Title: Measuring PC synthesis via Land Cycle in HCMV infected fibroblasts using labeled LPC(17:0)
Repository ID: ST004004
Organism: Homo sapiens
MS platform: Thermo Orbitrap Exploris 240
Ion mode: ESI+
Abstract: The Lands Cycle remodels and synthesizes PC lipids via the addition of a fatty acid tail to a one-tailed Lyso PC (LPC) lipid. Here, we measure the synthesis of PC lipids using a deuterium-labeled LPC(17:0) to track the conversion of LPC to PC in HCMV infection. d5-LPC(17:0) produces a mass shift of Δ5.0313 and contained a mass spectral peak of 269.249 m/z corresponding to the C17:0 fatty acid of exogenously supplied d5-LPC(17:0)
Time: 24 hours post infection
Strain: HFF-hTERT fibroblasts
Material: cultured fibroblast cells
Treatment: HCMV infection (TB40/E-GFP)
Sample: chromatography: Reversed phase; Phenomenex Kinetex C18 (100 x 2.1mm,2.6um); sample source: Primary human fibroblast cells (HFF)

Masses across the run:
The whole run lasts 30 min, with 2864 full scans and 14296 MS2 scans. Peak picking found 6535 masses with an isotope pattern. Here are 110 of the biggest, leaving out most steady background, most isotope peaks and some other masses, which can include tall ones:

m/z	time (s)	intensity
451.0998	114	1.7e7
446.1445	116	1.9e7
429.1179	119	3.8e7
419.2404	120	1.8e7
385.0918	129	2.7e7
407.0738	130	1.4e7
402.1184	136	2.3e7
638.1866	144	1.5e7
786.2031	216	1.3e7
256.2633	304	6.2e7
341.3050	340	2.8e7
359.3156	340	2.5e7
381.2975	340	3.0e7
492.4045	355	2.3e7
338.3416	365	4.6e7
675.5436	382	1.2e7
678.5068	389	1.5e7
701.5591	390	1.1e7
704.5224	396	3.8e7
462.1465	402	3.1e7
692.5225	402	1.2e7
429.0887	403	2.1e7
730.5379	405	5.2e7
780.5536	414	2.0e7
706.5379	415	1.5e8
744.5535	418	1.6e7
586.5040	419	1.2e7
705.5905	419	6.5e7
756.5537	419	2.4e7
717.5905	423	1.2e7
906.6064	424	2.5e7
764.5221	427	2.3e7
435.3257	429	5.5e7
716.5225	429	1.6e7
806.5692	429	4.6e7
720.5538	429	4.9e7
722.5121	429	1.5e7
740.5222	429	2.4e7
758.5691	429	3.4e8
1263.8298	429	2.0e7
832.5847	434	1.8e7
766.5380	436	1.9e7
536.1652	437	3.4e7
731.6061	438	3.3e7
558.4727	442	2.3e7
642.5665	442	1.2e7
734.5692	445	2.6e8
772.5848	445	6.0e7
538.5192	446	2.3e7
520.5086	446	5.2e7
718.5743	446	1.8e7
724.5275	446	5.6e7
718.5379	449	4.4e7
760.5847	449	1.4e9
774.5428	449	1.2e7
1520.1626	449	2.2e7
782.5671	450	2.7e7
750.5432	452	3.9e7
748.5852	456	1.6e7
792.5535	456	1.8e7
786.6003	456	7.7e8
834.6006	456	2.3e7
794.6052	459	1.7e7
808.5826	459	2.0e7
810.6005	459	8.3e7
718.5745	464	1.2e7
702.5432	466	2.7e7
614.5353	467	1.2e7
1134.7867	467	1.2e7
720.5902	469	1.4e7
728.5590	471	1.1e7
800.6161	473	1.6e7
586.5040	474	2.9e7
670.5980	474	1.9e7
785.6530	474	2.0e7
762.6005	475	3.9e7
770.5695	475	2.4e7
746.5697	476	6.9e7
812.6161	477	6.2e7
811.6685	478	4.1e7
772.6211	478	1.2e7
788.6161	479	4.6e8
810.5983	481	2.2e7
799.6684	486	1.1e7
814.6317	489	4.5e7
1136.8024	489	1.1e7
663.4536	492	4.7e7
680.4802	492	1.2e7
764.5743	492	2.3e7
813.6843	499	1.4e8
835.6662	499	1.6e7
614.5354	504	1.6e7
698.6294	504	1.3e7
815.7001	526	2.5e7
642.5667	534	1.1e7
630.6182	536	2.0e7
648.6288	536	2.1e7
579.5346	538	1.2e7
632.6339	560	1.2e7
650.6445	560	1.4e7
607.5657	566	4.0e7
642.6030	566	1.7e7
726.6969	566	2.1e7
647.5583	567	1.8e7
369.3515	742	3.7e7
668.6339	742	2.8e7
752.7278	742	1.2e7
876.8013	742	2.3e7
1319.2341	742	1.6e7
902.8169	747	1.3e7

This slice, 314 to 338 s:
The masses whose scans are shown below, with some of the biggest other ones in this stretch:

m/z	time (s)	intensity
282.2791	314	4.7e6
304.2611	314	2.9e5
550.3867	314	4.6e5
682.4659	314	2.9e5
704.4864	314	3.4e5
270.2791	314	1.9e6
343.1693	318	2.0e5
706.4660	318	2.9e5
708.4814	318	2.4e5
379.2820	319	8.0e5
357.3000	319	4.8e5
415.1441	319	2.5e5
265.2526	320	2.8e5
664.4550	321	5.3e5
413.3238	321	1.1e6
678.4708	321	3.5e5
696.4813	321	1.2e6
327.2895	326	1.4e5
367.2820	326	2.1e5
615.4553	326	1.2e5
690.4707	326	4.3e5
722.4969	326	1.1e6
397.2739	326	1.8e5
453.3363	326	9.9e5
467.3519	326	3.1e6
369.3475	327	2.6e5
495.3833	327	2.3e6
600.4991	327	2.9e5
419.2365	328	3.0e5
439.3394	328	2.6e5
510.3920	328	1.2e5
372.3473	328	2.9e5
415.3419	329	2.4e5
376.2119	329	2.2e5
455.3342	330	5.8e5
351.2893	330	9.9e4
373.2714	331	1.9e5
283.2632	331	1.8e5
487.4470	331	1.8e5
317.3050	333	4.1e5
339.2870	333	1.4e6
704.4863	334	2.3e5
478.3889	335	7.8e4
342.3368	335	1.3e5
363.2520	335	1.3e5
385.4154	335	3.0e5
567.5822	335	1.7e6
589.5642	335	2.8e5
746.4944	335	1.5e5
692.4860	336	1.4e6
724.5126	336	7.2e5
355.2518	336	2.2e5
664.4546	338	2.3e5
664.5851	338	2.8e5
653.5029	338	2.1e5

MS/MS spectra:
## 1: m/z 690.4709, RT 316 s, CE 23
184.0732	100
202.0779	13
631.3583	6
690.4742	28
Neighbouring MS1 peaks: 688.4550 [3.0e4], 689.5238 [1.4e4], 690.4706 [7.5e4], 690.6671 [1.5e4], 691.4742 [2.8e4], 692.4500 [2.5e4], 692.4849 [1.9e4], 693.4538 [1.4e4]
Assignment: Tentatively the lipid PS 30:0 (C36H70NO10P, [M+H-H2O]+). (p = 0.61).
Assigned peaks: 690.4742 precursor | 184.0732 C5H15NO4P+

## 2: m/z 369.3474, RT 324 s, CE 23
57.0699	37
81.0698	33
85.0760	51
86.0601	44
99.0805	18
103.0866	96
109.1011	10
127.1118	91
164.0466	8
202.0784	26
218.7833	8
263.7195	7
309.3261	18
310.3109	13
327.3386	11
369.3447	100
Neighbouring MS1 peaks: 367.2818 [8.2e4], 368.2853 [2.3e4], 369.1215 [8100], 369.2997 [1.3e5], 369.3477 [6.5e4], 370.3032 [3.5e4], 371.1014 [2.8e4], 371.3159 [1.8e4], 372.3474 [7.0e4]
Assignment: Ion C22H45N2O2+, likely [M+H]+ of C22H44N2O2; structure open. (p = 0.88) The spectrum may be mixed.
Assigned peaks: 369.3447 precursor | 310.3109 C20H40NO+ loss of C2H5NO | 309.3261 C20H41N2+ loss of C2H4O2 | 127.1118 C8H15O+ | 109.1011 C8H13+ | 103.0866 C4H11N2O+ | 99.0805 C6H11O+ | 86.0601 C4H8NO+ | 85.0760 C4H9N2+ | 81.0698 C6H9+ | 57.0699 C4H9+
Ranked candidates for C22H44N2O2 [M+H]+: CCCCCCCCCCCCCCCCCC(=O)NCCNC(C)=O (in silico): 0.19 | not listed: 0.81

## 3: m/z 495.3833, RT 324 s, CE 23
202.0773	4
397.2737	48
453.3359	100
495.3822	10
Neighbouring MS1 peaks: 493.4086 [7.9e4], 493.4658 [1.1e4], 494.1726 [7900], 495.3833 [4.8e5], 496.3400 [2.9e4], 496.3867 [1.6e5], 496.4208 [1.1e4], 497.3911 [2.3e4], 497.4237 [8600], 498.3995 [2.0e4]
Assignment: Tentative composition C33H51O3+. (p = 0.81). Likely class: Prenol lipids.
Assigned peaks: 495.3822 precursor | 453.3359 C30H45O3+ loss of C3H6 | 397.2737 C26H37O3+ loss of C7H14

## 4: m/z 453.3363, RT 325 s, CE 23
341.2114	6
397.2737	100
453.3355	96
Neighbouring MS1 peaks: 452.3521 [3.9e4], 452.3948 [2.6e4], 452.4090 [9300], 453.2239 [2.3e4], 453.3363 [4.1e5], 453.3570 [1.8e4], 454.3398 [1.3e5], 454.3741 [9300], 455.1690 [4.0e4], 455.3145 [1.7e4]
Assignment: Comes out with scan 3, whose fragments include this mass, so it may be a piece broken off in the ion source. Going by this scan only: The ion is C30H45O3+. (p = 0.99).
Assigned peaks: 453.3355 precursor | 397.2737 C26H37O3+ loss of C4H8 | 341.2114 C22H29O3+

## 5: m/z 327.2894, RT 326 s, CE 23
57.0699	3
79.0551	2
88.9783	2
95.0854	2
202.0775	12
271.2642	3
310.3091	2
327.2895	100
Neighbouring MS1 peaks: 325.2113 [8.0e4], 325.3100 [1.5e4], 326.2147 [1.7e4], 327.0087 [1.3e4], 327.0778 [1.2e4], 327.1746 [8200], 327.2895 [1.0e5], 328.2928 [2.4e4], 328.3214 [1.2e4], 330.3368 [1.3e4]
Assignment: Tentative composition C20H39O3+. This scan alone may not settle the call.

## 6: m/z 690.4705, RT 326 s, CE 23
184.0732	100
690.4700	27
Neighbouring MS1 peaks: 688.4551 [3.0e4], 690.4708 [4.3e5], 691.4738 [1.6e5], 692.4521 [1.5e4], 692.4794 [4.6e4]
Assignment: Tentatively the lipid PS 30:0 (C36H70NO10P, [M+H-H2O]+). (p = 0.62).
Assigned peaks: 690.4700 precursor | 184.0732 C5H15NO4P+

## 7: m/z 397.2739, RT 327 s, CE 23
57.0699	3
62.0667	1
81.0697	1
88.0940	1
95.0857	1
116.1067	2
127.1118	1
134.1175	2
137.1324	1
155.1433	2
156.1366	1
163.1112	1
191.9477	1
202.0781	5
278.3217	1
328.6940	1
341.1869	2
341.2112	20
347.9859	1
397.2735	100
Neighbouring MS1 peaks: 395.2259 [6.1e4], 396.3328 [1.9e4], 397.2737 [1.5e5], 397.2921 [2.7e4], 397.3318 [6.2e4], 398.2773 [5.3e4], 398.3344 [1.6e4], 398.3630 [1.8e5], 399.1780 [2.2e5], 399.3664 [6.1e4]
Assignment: Appears at about the same time as scan 3, whose fragments include this mass, so it may be a piece broken off in the ion source. Going by this scan only: Tentative composition C26H37O3+. May be an in-source fragment. (p = 0.60).
Assigned peaks: 397.2735 precursor | 341.2112 C22H29O3+ loss of C4H8 | 202.0781 C16H10+• | 163.1112 C11H15O+ | 155.1433 C10H19O+ | 137.1324 C10H17+ | 127.1118 C8H15O+ | 95.0857 C7H11+ | 81.0697 C6H9+ | 57.0699 C4H9+

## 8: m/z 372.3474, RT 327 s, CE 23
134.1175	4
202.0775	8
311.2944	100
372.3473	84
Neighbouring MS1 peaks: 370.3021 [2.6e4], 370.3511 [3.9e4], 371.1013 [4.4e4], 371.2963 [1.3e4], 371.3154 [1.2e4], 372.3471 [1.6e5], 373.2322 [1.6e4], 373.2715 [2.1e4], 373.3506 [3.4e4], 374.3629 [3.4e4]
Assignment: The ion is C22H46NO3+. (p = 1.00). Likely class: Fatty Acyls.
Assigned peaks: 372.3473 precursor | 311.2944 C20H39O2+ loss of C2H7NO | 134.1175 C6H16NO2+

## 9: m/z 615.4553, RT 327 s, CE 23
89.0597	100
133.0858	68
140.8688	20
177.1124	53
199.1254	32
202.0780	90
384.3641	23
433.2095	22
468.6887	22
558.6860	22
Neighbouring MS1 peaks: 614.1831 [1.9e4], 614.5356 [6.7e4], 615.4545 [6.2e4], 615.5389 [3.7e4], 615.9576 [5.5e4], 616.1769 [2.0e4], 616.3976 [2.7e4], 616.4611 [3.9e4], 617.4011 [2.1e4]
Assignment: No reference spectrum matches. No formula scored well. The spectrum may be mixed.

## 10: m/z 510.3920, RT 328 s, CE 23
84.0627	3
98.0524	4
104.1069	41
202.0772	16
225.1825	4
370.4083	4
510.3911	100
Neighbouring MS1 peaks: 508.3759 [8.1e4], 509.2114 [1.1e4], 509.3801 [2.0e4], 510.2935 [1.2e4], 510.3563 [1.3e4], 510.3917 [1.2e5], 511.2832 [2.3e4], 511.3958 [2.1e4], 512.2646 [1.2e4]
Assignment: Tentatively the lipid LPC O-18:0 (C26H56NO6P, [M+H]+). (p = 0.63).
Assigned peaks: 510.3911 precursor | 104.1069 C5H14NO+

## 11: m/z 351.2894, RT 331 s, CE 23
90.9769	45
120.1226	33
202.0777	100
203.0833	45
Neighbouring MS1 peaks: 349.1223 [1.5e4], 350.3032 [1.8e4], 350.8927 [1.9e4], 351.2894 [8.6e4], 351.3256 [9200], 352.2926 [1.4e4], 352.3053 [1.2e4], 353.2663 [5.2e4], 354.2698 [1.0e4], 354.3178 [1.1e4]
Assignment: The ion is C22H39O3+. This ion alone may not settle the call. Some main peaks are unassigned, so the spectrum may be mixed.

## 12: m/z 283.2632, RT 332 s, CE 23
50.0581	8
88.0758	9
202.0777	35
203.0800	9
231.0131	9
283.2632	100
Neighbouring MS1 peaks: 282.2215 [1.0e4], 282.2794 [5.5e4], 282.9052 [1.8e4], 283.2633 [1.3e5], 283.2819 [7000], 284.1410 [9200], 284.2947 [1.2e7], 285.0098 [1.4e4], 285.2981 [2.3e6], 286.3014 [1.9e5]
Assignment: Tentative composition C18H35O2+.

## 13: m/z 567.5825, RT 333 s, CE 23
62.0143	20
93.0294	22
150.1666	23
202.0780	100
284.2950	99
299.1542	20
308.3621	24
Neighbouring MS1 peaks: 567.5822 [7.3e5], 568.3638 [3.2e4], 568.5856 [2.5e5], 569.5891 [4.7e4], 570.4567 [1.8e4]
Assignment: Tentative composition C36H75N2O2+. This scan alone may not settle the call.

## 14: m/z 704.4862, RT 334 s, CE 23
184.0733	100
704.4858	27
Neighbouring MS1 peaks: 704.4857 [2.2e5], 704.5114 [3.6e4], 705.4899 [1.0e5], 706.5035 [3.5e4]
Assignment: Tentatively the lipid PS 31:0 (C37H72NO10P, [M+H-H2O]+). (p = 0.60).
Assigned peaks: 704.4858 precursor | 184.0733 C5H15NO4P+

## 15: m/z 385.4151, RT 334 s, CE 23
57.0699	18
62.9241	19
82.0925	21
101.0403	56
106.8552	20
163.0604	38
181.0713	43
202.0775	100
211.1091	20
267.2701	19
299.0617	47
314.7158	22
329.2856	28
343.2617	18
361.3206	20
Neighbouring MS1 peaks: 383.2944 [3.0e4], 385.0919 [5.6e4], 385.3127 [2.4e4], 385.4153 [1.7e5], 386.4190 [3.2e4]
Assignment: Tentative composition C24H53N2O+. This scan alone may not settle the call.

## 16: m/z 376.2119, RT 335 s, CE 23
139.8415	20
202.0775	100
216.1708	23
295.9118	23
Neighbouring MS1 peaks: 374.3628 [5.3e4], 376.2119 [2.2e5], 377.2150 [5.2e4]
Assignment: Tentative composition C21H30NO5+. (p = 0.54).
Assigned peaks: 202.0775 C16H10+•

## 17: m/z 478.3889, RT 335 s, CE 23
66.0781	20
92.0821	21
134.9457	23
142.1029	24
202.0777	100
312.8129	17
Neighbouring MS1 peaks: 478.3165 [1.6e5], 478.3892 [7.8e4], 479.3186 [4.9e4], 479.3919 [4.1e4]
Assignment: The ion is C29H52NO4+. This scan alone may not settle the call. Some main peaks are unassigned, so the spectrum may be mixed. The spectrum may be mixed.

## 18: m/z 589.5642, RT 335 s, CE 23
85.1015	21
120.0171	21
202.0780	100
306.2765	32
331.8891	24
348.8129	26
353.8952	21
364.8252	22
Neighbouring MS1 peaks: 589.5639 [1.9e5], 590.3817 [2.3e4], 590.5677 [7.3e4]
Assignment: Tentative composition C36H74N2NaO2+. This ion alone may not settle the call.

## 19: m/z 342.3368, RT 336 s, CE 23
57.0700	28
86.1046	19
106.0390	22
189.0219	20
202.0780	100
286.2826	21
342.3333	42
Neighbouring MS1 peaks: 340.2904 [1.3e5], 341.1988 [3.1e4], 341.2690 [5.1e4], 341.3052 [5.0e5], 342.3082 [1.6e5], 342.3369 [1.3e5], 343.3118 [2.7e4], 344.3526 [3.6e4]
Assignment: Tentative composition C21H44NO2+. This scan alone may not settle the call. The spectrum may be mixed.

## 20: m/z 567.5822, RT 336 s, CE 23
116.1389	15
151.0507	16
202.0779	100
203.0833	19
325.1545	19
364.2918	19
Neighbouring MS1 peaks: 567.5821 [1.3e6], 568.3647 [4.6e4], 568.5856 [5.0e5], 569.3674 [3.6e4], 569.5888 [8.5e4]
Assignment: Tentative composition C36H75N2O2+. This scan alone may not settle the call.

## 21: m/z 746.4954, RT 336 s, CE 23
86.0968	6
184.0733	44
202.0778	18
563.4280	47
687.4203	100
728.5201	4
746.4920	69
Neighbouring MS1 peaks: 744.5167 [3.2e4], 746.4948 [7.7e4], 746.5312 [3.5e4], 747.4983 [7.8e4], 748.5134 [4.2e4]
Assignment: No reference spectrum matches. No formula scored well. Neutral losses: C3H9N to 687.4203.

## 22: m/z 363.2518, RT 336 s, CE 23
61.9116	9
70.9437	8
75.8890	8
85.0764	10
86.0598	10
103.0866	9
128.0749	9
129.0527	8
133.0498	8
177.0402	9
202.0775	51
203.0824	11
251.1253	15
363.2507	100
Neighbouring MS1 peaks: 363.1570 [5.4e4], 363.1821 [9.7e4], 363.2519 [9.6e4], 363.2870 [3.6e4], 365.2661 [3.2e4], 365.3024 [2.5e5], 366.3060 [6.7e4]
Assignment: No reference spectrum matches. No formula scored well. The spectrum may be mixed.

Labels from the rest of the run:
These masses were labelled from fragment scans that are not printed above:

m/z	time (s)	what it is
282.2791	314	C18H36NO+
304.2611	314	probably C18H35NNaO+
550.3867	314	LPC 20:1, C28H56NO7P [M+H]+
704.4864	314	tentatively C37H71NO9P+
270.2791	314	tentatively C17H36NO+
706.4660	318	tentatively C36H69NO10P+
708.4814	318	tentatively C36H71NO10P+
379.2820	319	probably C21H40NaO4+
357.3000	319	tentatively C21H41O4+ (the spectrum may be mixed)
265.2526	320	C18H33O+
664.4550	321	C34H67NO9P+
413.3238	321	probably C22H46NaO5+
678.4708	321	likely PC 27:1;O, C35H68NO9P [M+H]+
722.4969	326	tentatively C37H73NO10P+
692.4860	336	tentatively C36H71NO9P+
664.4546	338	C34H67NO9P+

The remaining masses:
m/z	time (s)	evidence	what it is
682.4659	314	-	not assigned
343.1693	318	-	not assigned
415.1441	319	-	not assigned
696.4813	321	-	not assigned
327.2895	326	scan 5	tentatively C20H39O3+
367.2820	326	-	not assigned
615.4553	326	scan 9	not assigned
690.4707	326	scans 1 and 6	tentatively PS 30:0, C36H70NO10P [M+H-H2O]+
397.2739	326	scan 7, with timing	C26H37O3+, probably an in-source fragment of the molecule that gives 495.3833 (tentatively C33H51O3+)
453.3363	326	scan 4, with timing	C30H45O3+, probably an in-source fragment of the molecule that gives 495.3833 (tentatively C33H51O3+)
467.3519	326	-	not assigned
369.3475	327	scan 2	probably C22H44N2O2 [M+H]+ (the spectrum may be mixed)
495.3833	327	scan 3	tentatively C33H51O3+
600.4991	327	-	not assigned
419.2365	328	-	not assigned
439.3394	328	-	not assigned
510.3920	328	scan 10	tentatively LPC O-18:0, C26H56NO6P [M+H]+
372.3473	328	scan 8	C22H46NO3+
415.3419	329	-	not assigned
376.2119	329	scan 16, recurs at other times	tentatively C21H30NO5+ (perhaps background, or a peak's tail)
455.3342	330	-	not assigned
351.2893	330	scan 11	probably C22H39O3+ (the spectrum may be mixed)
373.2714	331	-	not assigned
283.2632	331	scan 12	tentatively C18H35O2+
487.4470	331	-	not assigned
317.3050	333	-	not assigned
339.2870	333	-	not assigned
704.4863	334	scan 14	tentatively PS 31:0, C37H72NO10P [M+H-H2O]+
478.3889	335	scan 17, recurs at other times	probably C29H52NO4+ (the spectrum may be mixed) (perhaps background, or a peak's tail)
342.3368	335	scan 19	tentatively C21H44NO2+ (the spectrum may be mixed)
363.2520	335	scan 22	not assigned
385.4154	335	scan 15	tentatively C24H53N2O+
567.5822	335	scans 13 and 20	tentatively C36H75N2O2+
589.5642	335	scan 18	tentatively C36H74N2NaO2+
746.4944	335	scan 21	not assigned
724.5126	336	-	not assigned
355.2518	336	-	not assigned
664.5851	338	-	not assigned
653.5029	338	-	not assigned